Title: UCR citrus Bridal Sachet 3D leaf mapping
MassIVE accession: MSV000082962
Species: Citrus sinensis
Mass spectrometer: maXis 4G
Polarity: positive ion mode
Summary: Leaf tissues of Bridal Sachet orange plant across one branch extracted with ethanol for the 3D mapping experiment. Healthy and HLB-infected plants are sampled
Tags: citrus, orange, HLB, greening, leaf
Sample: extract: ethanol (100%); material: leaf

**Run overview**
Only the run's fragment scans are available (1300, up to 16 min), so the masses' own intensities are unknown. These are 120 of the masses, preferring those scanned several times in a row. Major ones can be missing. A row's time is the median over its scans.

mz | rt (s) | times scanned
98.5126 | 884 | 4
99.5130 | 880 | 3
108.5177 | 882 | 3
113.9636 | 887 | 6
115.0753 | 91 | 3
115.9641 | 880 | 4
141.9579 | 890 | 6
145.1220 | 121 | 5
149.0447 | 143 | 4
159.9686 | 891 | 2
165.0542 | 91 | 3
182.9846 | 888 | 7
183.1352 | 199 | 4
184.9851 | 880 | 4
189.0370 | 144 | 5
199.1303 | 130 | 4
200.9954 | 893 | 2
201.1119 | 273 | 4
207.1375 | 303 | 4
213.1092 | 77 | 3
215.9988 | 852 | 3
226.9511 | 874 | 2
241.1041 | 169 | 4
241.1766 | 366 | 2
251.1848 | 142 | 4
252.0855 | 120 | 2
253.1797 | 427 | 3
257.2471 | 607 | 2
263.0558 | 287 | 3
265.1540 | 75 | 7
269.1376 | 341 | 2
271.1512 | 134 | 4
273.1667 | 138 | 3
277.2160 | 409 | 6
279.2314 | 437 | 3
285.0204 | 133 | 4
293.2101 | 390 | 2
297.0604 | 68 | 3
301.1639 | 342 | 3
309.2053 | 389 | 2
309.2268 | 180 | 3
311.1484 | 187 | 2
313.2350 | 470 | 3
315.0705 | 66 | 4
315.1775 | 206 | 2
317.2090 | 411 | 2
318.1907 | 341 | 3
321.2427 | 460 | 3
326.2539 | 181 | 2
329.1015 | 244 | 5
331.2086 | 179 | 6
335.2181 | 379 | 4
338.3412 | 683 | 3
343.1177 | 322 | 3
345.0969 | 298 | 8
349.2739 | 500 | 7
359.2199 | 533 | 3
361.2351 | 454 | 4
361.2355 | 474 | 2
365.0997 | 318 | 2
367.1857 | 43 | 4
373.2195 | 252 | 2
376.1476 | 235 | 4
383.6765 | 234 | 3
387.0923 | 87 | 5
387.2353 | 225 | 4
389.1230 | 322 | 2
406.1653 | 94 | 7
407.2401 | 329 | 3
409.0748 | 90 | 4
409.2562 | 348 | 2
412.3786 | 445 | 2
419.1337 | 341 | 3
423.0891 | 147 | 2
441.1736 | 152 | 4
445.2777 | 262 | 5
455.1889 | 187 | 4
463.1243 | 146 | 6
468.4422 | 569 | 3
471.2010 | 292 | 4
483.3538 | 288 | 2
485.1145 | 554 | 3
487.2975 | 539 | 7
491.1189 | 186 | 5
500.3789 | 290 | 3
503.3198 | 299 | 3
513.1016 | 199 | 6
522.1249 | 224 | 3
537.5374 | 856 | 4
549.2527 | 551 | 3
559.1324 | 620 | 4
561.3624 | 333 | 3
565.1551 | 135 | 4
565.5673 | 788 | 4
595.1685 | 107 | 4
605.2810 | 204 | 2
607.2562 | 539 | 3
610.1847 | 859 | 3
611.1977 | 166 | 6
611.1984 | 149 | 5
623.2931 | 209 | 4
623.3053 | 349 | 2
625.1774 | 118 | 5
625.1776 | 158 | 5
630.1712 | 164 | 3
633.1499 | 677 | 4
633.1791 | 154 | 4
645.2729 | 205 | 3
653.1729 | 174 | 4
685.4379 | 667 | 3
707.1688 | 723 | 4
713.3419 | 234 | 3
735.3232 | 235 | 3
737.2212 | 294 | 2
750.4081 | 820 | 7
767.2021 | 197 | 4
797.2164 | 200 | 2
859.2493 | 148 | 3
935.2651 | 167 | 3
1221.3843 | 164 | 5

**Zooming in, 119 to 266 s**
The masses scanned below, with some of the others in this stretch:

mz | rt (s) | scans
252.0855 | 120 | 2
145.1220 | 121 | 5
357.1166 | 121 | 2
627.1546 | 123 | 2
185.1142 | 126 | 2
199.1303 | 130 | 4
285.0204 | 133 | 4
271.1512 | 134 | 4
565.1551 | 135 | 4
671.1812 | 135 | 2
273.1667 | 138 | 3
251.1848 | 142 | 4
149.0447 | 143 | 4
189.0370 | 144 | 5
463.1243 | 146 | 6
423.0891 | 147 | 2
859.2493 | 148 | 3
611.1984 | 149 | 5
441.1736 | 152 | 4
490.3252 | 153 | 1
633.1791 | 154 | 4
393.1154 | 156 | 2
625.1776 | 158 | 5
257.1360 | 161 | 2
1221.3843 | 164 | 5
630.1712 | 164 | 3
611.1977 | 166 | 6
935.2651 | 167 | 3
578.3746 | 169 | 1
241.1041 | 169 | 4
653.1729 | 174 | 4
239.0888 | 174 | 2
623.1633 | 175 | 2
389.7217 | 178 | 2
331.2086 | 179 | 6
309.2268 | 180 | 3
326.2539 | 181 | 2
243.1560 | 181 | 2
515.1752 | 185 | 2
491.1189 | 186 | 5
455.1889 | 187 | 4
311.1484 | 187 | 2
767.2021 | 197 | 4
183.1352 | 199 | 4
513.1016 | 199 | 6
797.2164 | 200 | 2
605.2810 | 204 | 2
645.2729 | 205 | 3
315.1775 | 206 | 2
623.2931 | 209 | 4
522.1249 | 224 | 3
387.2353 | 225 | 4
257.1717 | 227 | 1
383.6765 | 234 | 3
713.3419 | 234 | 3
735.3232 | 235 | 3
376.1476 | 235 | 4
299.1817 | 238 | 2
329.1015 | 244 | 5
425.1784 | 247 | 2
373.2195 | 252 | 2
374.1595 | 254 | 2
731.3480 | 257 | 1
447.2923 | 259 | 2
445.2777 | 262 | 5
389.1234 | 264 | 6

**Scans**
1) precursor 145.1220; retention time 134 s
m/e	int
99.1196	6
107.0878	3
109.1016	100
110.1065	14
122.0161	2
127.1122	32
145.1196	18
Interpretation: Likely formula C8H16O2 ([M+H]+, ion C8H17O2+).
Assigned peaks:
  109.1016 = C8H13+
  127.1122 = C8H15O+

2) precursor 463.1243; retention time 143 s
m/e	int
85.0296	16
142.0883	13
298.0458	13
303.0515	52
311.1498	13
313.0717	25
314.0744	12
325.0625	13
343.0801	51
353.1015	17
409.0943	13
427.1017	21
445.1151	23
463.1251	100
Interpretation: The ion is C22H23O11+.
Assigned peaks:
  85.0296 = C4H5O2+
  303.0515 = C15H11O7+
  313.0717 = C17H13O6+
  343.0801 = C18H15O7+
  353.1015 = C20H17O6+
  409.0943 = C22H17O8+
  427.1017 = C22H19O9+
  445.1151 = C22H21O10+
  463.1251 = C22H23O11+ (precursor)

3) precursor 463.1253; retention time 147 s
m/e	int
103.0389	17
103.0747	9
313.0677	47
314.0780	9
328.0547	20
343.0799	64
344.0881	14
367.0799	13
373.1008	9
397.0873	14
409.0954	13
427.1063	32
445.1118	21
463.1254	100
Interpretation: The ion is C22H23O11+.
Assigned peaks:
  103.0389 = C4H7O3+
  103.0747 = C5H11O2+
  313.0677 = C17H13O6+
  343.0799 = C18H15O7+
  367.0799 = C20H15O7+
  397.0873 = C21H17O8+
  445.1118 = C22H21O10+
  463.1254 = C22H23O11+ (precursor)

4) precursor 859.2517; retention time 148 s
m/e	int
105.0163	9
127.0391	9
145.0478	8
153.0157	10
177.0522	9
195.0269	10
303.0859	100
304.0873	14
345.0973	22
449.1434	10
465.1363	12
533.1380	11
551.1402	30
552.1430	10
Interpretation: Likely formula C37H46O23 ([M+H]+, ion C37H47O23+).
Assigned peaks:
  127.0391 = C6H7O3+
  145.0478 = C6H9O4+
  195.0269 = C9H7O5+
  303.0859 = C16H15O6+
  345.0973 = C18H17O7+
  449.1434 = C22H25O10+
  465.1363 = C22H25O11+
  533.1380 = C18H29O18+

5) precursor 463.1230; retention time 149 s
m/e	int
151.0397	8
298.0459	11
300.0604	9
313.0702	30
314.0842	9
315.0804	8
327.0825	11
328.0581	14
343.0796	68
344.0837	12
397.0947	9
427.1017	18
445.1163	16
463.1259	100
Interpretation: The ion is C22H23O11+. May be an in-source fragment.
Assigned peaks:
  151.0397 = C8H7O3+
  313.0702 = C17H13O6+
  327.0825 = C18H15O6+
  343.0796 = C18H15O7+
  427.1017 = C22H19O9+
  463.1259 = C22H23O11+ (precursor)

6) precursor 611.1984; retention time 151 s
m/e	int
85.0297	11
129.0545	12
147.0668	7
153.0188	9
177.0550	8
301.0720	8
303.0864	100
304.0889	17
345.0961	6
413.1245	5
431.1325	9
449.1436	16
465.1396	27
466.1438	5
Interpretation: C28H34O15, seen as [M+H]+. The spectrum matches Hesperidin, COc1ccc(C2CC(=O)c3c(O)cc(OC4OC(COC5OC(C)C(O)C(O)C5O)C(O)C(O)C4O)cc3O2)cc1O (MSI level 2). Alternative with the same formula: Neohesperidin (COc1ccc(C2CC(=O)c3c(O)cc(OC4OC(CO)C(O)C(O)C4OC4OC(C)C(O)C(O)C4O)cc3O2)cc1O).
Assigned peaks:
  129.0545 = C6H9O3+
  153.0188 = C7H5O4+
  177.0550 = C10H9O3+
  303.0864 = C16H15O6+
  345.0961 = C18H17O7+
  431.1325 = C22H23O9+
  449.1436 = C22H25O10+
  465.1396 = C22H25O11+

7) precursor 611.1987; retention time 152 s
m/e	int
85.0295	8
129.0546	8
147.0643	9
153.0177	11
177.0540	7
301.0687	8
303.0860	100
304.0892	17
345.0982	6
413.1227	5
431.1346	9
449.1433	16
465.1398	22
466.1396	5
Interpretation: Neutral formula C28H34O15 ([M+H]+); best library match Hesperidin, SMILES COc1ccc(C2CC(=O)c3c(O)cc(OC4OC(COC5OC(C)C(O)C(O)C5O)C(O)C(O)C4O)cc3O2)cc1O. Could also be Neohesperidin (COc1ccc(C2CC(=O)c3c(O)cc(OC4OC(CO)C(O)C(O)C4OC4OC(C)C(O)C(O)C4O)cc3O2)cc1O).
Assigned peaks:
  85.0295 = C4H5O2+
  129.0546 = C6H9O3+
  147.0643 = C6H11O4+
  153.0177 = C7H5O4+
  177.0540 = C10H9O3+
  303.0860 = C16H15O6+
  413.1227 = C22H21O8+
  431.1346 = C22H23O9+
  449.1433 = C22H25O10+
  465.1398 = C22H25O11+

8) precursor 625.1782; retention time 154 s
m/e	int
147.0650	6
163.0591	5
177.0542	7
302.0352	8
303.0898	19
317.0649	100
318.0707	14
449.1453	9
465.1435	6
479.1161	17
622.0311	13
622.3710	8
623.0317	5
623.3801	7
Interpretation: The ion is C28H33O16+. Class: Flavonoids.
Assigned peaks:
  147.0650 = C6H11O4+
  163.0591 = C6H11O5+
  177.0542 = C10H9O3+
  303.0898 = C9H19O11+
  317.0649 = C16H13O7+
  449.1453 = C22H25O10+
  479.1161 = C22H23O12+

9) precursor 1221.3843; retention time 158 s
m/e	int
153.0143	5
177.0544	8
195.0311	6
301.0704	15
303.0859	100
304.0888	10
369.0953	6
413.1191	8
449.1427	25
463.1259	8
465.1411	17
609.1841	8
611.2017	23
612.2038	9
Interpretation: The ion is C56H69O30+.
Assigned peaks:
  177.0544 = C10H9O3+
  301.0704 = C16H13O6+
  303.0859 = C16H15O6+
  369.0953 = C20H17O7+
  449.1427 = C22H25O10+

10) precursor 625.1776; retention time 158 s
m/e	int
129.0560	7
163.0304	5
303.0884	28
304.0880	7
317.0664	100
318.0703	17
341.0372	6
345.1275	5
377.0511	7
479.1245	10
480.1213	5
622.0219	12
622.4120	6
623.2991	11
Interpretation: The ion is C28H33O16+.
Assigned peaks:
  303.0884 = C9H19O11+
  317.0664 = C16H13O7+

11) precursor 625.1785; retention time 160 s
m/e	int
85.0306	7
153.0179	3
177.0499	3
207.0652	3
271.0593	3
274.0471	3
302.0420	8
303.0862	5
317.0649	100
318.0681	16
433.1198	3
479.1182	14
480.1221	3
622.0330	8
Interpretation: [M+H]+ of C28H32O16. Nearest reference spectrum isorhamnetin-3-O-rutinoside, COc1cc(-c2oc3cc(O)cc(O)c3c(=O)c2OC2OC(COC3OC(C)C(O)C(O)C3O)C(O)C(O)C2O)ccc1O; the fit is partial, so an isomer is as likely. Could also be Isorhamnetin 3-O-neohesperidoside (COc1cc(-c2oc3cc(O)cc(O)c3c(=O)c2OC2OC(CO)C(O)C(O)C2OC2OC(C)C(O)C(O)C2O)ccc1O).
Assigned peaks:
  153.0179 = C7H5O4+
  317.0649 = C16H13O7+
  479.1182 = C22H23O12+

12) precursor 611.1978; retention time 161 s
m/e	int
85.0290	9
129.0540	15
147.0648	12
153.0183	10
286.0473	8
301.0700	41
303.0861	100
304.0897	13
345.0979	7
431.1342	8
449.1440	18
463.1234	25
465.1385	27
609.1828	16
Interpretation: Formula C28H34O15, ion [M+H]+. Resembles Hesperidin (COc1ccc(C2CC(=O)c3c(O)cc(OC4OC(COC5OC(C)C(O)C(O)C5O)C(O)C(O)C4O)cc3O2)cc1O) but not peak for peak; possibly an isomer. The isomer Neohesperidin (COc1ccc(C2CC(=O)c3c(O)cc(OC4OC(CO)C(O)C(O)C4OC4OC(C)C(O)C(O)C4O)cc3O2)cc1O) fits about as well.
Assigned peaks:
  85.0290 = C4H5O2+
  129.0540 = C6H9O3+
  147.0648 = C6H11O4+
  153.0183 = C7H5O4+
  303.0861 = C16H15O6+
  345.0979 = C18H17O7+
  431.1342 = C22H23O9+
  449.1440 = C22H25O10+
  465.1385 = C22H25O11+

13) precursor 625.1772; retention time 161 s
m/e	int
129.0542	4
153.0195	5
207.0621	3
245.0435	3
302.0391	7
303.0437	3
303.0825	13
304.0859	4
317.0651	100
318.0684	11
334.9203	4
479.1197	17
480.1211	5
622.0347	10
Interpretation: The ion is C28H33O16+.
Assigned peaks:
  129.0542 = C6H9O3+
  303.0825 = C16H15O6+
  317.0651 = C16H13O7+
  479.1197 = C22H23O12+

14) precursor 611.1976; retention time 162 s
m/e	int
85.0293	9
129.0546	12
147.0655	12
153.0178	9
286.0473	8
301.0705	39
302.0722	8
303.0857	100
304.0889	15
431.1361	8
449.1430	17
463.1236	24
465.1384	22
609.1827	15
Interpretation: Level 3: C28H34O15 | [M+H]+ | Hesperidin or isomer | COc1ccc(C2CC(=O)c3c(O)cc(OC4OC(COC5OC(C)C(O)C(O)C5O)C(O)C(O)C4O)cc3O2)cc1O The spectrum does not separate it from Neohesperidin (COc1ccc(C2CC(=O)c3c(O)cc(OC4OC(CO)C(O)C(O)C4OC4OC(C)C(O)C(O)C4O)cc3O2)cc1O).
Assigned peaks:
  85.0293 = C4H5O2+
  129.0546 = C6H9O3+
  147.0655 = C6H11O4+
  153.0178 = C7H5O4+
  303.0857 = C16H15O6+
  449.1430 = C22H25O10+
  465.1384 = C22H25O11+

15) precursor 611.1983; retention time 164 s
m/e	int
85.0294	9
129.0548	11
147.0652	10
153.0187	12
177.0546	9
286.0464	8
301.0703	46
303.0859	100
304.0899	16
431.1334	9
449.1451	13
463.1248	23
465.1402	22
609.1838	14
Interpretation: C28H34O15, [M+H]+: Hesperidin or an isomer (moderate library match). COc1ccc(C2CC(=O)c3c(O)cc(OC4OC(COC5OC(C)C(O)C(O)C5O)C(O)C(O)C4O)cc3O2)cc1O Ambiguous: Neohesperidin (COc1ccc(C2CC(=O)c3c(O)cc(OC4OC(CO)C(O)C(O)C4OC4OC(C)C(O)C(O)C4O)cc3O2)cc1O) fits too.
Assigned peaks:
  85.0294 = C4H5O2+
  129.0548 = C6H9O3+
  147.0652 = C6H11O4+
  153.0187 = C7H5O4+
  177.0546 = C10H9O3+
  303.0859 = C16H15O6+
  431.1334 = C22H23O9+
  449.1451 = C22H25O10+
  465.1402 = C22H25O11+

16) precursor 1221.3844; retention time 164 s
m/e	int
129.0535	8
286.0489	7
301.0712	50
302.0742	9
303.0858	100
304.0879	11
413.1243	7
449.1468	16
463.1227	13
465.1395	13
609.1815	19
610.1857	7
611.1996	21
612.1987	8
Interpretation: Appears at about the same time as scan 12, and the two masses fit one molecule, C28H34O15, as [M+H]+ there and [2M+H]+ here. So this ion is probably C56H69O30+.
Assigned peaks:
  129.0535 = C6H9O3+
  301.0712 = C16H13O6+
  303.0858 = C16H15O6+
  463.1227 = C22H23O11+

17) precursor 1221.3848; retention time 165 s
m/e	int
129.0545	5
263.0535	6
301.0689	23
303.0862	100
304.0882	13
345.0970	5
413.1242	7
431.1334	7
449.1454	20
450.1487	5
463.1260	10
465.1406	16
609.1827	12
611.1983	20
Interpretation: Elutes with scan 12, and the two masses fit one molecule, C28H34O15, as [M+H]+ there and [2M+H]+ here. The ion is then C56H69O30+.
Assigned peaks:
  129.0545 = C6H9O3+
  263.0535 = C13H11O6+
  301.0689 = C16H13O6+
  303.0862 = C16H15O6+
  345.0970 = C18H17O7+
  431.1334 = C22H23O9+

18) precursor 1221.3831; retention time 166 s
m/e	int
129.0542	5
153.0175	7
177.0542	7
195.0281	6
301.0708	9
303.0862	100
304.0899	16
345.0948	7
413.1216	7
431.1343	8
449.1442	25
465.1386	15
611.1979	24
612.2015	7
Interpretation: Elutes with scan 12, and together they fit one molecule, C28H34O15, as [M+H]+ there and [2M+H]+ here. So this ion is probably C56H69O30+.
Assigned peaks:
  129.0542 = C6H9O3+
  153.0175 = C7H5O4+
  177.0542 = C10H9O3+
  195.0281 = C9H7O5+
  301.0708 = C16H13O6+
  303.0862 = C16H15O6+
  345.0948 = C18H17O7+
  413.1216 = C22H21O8+
  465.1386 = C22H25O11+

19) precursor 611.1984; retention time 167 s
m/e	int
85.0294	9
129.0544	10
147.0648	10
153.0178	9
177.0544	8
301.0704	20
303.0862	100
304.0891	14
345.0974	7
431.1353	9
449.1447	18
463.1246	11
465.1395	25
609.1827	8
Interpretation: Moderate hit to Hesperidin, OC1C(C)OC(OCC2OC(Oc3cc(O)c4c(c3)OC(c3ccc(OC)c(O)c3)CC4=O)C(O)C(O)C2O)C(O)C1O; C28H34O15 as [M+H]+. The formula is firmer than the structure. Could also be Neohesperidin (COc1ccc(C2CC(=O)c3c(O)cc(OC4OC(CO)C(O)C(O)C4OC4OC(C)C(O)C(O)C4O)cc3O2)cc1O).
Assigned peaks:
  85.0294 = C4H5O2+
  129.0544 = C6H9O3+
  147.0648 = C6H11O4+
  153.0178 = C7H5O4+
  177.0544 = C10H9O3+
  303.0862 = C16H15O6+
  345.0974 = C18H17O7+
  449.1447 = C22H25O10+
  465.1395 = C22H25O11+

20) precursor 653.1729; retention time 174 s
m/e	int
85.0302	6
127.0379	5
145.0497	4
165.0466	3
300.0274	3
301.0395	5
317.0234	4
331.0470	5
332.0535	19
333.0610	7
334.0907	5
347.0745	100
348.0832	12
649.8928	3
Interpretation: The ion is C29H33O17+.
Assigned peaks:
  127.0379 = C6H7O3+
  145.0497 = C6H9O4+
  301.0395 = C8H13O12+
  331.0470 = C9H15O13+
  333.0610 = C16H13O8+
  347.0745 = C17H15O8+

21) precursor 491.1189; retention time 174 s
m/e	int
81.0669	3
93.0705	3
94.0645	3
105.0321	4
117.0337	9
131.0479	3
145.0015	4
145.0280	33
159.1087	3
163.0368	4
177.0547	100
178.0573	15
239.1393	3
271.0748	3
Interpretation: The ion is C23H23O12+.
Assigned peaks:
  117.0337 = C8H5O+
  145.0280 = C9H5O2+
  163.0368 = C9H7O3+
  177.0547 = C10H9O3+

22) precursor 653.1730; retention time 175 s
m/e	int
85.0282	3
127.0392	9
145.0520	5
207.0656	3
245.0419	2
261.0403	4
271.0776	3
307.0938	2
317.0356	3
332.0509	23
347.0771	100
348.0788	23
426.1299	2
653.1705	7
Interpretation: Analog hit: Spinacetin 3-gentiobioside | COc1cc(-c2oc3cc(O)c(OC)c(O)c3c(=O)c2OC2OC(COC3OC(CO)C(O)C(O)C3O)C(O)C(O)C2O)ccc1O | [M+H]+ | delta -18.0106 | -H2O. Ion formula C29H33O17+. The scaffold is a hypothesis.
Assigned peaks:
  85.0282 = C4H5O2+
  127.0392 = C6H7O3+
  261.0403 = C13H9O6+
  347.0771 = C17H15O8+
  653.1705 = C29H33O17+ (precursor)

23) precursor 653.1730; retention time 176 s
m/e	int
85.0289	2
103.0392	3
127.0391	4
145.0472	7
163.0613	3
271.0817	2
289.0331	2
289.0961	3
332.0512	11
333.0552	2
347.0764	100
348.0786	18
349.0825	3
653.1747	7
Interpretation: The ion is C29H33O17+.
Assigned peaks:
  347.0764 = C17H15O8+
  653.1747 = C29H33O17+ (precursor)

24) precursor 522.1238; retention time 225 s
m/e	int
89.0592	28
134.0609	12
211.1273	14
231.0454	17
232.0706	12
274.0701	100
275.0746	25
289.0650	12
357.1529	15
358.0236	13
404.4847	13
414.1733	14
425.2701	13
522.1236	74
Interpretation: Tentative formulas, best first: C15H30N3O13P2+, score 0.21.

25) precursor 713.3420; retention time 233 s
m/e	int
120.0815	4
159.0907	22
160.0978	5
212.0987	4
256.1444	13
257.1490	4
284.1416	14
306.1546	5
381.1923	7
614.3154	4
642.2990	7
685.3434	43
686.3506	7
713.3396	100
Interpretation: Likely formula C37H44N8O7 ([M+H]+, ion C37H45N8O7+).
Assigned peaks:
  120.0815 = C8H10N+
  159.0907 = C10H11N2+
  256.1444 = C15H18N3O+
  642.2990 = C34H40N7O6+
  685.3434 = C36H45N8O6+
  713.3396 = C37H45N8O7+ (precursor)
Structure candidates for C37H44N8O7 [M+H]+, most likely first:
  CC1NC(=O)CNC(=O)CNC(=O)C(Cc2ccccc2)NC(=O)C(Cc2c[nH]c3ccccc23)NC(=O)C2CCCN2C(=O)C2CCCN2C1=O (in silico) 0.21
  not listed 0.79

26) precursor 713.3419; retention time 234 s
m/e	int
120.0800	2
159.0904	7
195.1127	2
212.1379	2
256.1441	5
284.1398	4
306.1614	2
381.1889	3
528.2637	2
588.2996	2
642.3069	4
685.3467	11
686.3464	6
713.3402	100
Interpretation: Likely formula C37H44N8O7 ([M+H]+, ion C37H45N8O7+).
Assigned peaks:
  120.0800 = C8H10N+
  159.0904 = C10H11N2+
  195.1127 = C10H15N2O2+
  212.1379 = C10H18N3O2+
  256.1441 = C15H18N3O+
  306.1614 = C19H20N3O+
  642.3069 = C34H40N7O6+
  685.3467 = C36H45N8O6+
  713.3402 = C37H45N8O7+ (precursor)
Structure candidates for C37H44N8O7 [M+H]+, most likely first:
  CC1NC(=O)CNC(=O)CNC(=O)C(Cc2ccccc2)NC(=O)C(Cc2c[nH]c3ccccc23)NC(=O)C2CCCN2C(=O)C2CCCN2C1=O (in silico) 0.21
  not listed 0.79

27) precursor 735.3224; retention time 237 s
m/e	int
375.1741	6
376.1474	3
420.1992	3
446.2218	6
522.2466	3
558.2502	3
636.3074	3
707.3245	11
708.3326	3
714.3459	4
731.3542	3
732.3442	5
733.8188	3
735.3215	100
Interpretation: Comes out with scan 25, and together they fit one molecule, C37H44N8O7, as [M+H]+ there and [M+Na]+ here. [M+Na]+ of C37H44N8O7; a weak lead is Citrusin II, CC1NC(=O)C2CCCN2C(=O)CNC(=O)CNC(=O)C(Cc2c[nH]c3ccccc23)NC(=O)C(Cc2ccccc2)NC(=O)C2CCCN2C1=O or something close to it. This scan alone may not settle the call.
Assigned peaks:
  707.3245 = C36H44N8NaO6+
  735.3215 = C37H44N8NaO7+ (precursor)

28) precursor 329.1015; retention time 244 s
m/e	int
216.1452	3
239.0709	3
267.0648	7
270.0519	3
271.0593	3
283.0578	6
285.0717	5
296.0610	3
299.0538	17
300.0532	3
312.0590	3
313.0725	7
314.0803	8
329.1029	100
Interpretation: Likely formula C18H16O6 ([M+H]+, ion C18H17O6+). Class: Flavonoids.
Assigned peaks:
  239.0709 = C15H11O3+
  267.0648 = C16H11O4+
  271.0593 = C15H11O5+
  283.0578 = C16H11O5+
  299.0538 = C16H11O6+
  313.0725 = C17H13O6+
  329.1029 = C18H17O6+ (precursor)
Structure candidates for C18H16O6 [M+H]+, most likely first:
  5-hydroxy-3,6-dimethoxy-2-(2-methoxyphenyl)chromen-4-one, COc1ccccc1-c1oc2ccc(OC)c(O)c2c(=O)c1OC 0.08
  COc1ccc(-c2cc(=O)c3c(OC)c(O)c(OC)cc3o2)cc1 0.05
  4'-Hydroxy-5,6,7-trimethoxyflavone, COc1cc2oc(-c3ccc(O)cc3)cc(=O)c2c(OC)c1OC 0.05
  not listed 0.82

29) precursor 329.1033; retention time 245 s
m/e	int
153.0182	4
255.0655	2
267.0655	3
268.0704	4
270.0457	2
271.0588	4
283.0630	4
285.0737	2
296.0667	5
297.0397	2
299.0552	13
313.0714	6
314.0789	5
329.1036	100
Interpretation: Likely formula C18H16O6 ([M+H]+, ion C18H17O6+). Class: Flavonoids.
Assigned peaks:
  153.0182 = C7H5O4+
  255.0655 = C15H11O4+
  267.0655 = C16H11O4+
  271.0588 = C15H11O5+
  285.0737 = C16H13O5+
  299.0552 = C16H11O6+
  313.0714 = C17H13O6+
  329.1036 = C18H17O6+ (precursor)
Structure candidates for C18H16O6 [M+H]+, most likely first:
  4'-Hydroxy-5,6,7-trimethoxyflavone, COc1cc2oc(-c3ccc(O)cc3)cc(=O)c2c(OC)c1OC 0.25
  7-Hydroxy-2-(3,4,5-trimethoxyphenyl)-4H-chromen-4-one, COc1cc(-c2cc(=O)c3ccc(O)cc3o2)cc(OC)c1OC 0.08
  2-(4-hydroxyphenyl)-6,7,8-trimethoxychromen-4-one, COc1cc2c(=O)cc(-c3ccc(O)cc3)oc2c(OC)c1OC 0.05
  6-hydroxy-2-(2,3,4-trimethoxyphenyl)chromen-4-one, COc1ccc(-c2cc(=O)c3cc(O)ccc3o2)c(OC)c1OC 0.05
  6-hydroxy-2-(3,4,5-trimethoxyphenyl)chromen-4-one, COc1cc(-c2cc(=O)c3cc(O)ccc3o2)cc(OC)c1OC 0.04
  not listed 0.53

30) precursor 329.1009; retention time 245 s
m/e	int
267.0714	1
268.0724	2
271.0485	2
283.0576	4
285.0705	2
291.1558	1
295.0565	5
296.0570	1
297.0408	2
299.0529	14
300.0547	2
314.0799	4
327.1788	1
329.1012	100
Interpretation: Likely formula C18H16O6 ([M+H]+, ion C18H17O6+).
Assigned peaks:
  283.0576 = C16H11O5+
  295.0565 = C17H11O5+
  299.0529 = C16H11O6+
  329.1012 = C18H17O6+ (precursor)
Structure candidates for C18H16O6 [M+H]+, most likely first:
  4'-Hydroxy-5,6,7-trimethoxyflavone, COc1cc2oc(-c3ccc(O)cc3)cc(=O)c2c(OC)c1OC 0.21
  COc1ccc(-c2cc(=O)c3c(OC)c(O)c(OC)cc3o2)cc1 0.07
  2-(2-hydroxyphenyl)-5,6,7-trimethoxychromen-4-one, COc1cc2oc(-c3ccccc3O)cc(=O)c2c(OC)c1OC 0.05
  5-Hydroxy-7,8,4'-trimethoxyflavone, COc1ccc(-c2cc(=O)c3c(O)cc(OC)c(OC)c3o2)cc1 0.04
  not listed 0.63

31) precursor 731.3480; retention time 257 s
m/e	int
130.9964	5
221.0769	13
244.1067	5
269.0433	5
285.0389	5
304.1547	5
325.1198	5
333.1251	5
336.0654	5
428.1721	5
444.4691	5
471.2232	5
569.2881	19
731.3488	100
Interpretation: Unknown.

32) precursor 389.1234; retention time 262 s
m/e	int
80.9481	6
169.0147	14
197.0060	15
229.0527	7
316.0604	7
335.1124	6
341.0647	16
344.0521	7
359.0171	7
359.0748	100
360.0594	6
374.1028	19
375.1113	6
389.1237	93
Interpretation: Likely formula C20H20O8 ([M+H]+, ion C20H21O8+).
Assigned peaks:
  197.0060 = C8H5O6+
  335.1124 = C17H19O7+
  341.0647 = C18H13O7+
  359.0748 = C18H15O8+
  389.1237 = C20H21O8+ (precursor)

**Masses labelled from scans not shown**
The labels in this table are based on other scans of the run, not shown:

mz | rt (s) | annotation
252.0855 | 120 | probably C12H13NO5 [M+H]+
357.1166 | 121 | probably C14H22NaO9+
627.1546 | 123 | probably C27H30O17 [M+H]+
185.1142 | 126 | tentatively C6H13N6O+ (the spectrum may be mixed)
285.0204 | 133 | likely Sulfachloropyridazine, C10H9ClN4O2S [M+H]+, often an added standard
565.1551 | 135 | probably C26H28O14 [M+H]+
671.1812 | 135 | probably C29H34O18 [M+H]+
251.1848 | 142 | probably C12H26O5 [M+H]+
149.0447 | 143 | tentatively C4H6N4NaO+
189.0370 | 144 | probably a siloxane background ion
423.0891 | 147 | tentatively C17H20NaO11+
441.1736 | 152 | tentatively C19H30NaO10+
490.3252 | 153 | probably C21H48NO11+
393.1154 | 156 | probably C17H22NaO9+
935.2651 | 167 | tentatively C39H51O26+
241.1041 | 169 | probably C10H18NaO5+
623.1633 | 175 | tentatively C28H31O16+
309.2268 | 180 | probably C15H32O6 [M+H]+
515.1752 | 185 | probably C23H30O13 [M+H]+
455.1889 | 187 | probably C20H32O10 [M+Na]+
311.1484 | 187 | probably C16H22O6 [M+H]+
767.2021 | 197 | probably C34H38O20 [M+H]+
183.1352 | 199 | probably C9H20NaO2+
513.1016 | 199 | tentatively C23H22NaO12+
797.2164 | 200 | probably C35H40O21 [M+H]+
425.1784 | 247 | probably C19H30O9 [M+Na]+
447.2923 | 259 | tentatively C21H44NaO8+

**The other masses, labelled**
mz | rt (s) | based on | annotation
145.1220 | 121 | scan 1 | probably C8H16O2 [M+H]+
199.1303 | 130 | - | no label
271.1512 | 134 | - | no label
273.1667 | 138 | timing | probably [M+Na]+ of the molecule that gives 251.1848 (C12H26O5)
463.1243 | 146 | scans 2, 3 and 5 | C22H23O11+
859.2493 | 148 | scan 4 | probably C37H46O23 [M+H]+
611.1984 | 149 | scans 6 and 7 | putatively Hesperidin or an isomer, C28H34O15 [M+H]+
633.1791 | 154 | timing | probably [M+Na]+ of the molecule that gives 611.1984 (putatively Hesperidin or an isomer)
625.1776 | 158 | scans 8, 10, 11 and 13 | tentatively isorhamnetin-3-O-rutinoside or an isomer, C28H32O16 [M+H]+
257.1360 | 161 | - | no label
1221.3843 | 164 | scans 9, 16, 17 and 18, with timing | probably [2M+H]+ of the molecule that gives 611.1977 (tentatively Hesperidin or an isomer)
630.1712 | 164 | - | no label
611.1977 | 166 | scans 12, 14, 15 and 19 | tentatively Hesperidin or an isomer, C28H34O15 [M+H]+
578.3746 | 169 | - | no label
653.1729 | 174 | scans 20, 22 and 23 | C29H33O17+
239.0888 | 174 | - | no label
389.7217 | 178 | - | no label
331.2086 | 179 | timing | probably [M+Na]+ of the molecule that gives 309.2268 (C15H32O6)
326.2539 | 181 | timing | probably [M+NH4]+ of the molecule that gives 309.2268 (C15H32O6)
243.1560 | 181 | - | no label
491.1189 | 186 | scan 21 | C23H23O12+
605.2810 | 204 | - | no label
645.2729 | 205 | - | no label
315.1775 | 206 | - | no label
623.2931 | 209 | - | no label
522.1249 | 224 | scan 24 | no label
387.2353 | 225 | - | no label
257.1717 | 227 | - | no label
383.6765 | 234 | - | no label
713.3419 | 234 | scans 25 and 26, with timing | probably [M+H]+ of the molecule that gives 735.3232 (tentatively Citrusin II or an isomer)
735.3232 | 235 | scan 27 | tentatively Citrusin II or an isomer, C37H44N8O7 [M+Na]+
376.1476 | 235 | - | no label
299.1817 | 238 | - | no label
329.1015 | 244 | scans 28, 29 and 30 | probably C18H16O6 [M+H]+
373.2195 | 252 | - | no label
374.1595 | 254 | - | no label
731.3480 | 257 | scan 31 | no label
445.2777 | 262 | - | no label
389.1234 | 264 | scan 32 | probably C20H20O8 [M+H]+

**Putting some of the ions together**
- At 142 s, 2 masses probably come from one molecule, C12H26O5: 251.1848 [M+H]+ and 273.1667 [M+Na]+.
- At 149 s, 2 masses probably come from one molecule, putatively Hesperidin or an isomer (C28H34O15): 611.1984 [M+H]+ and 633.1791 [M+Na]+.
- At 166 s, 2 masses probably come from one molecule, tentatively Hesperidin or an isomer (C28H34O15): 611.1977 [M+H]+ and 1221.3843 [2M+H]+.
- At 180 s, 3 masses probably come from one molecule, C15H32O6: 309.2268 [M+H]+, 331.2086 [M+Na]+ and 326.2539 [M+NH4]+.
- At 235 s, 2 masses probably come from one molecule, tentatively Citrusin II or an isomer (C37H44N8O7): 735.3232 [M+Na]+ and 713.3419 [M+H]+.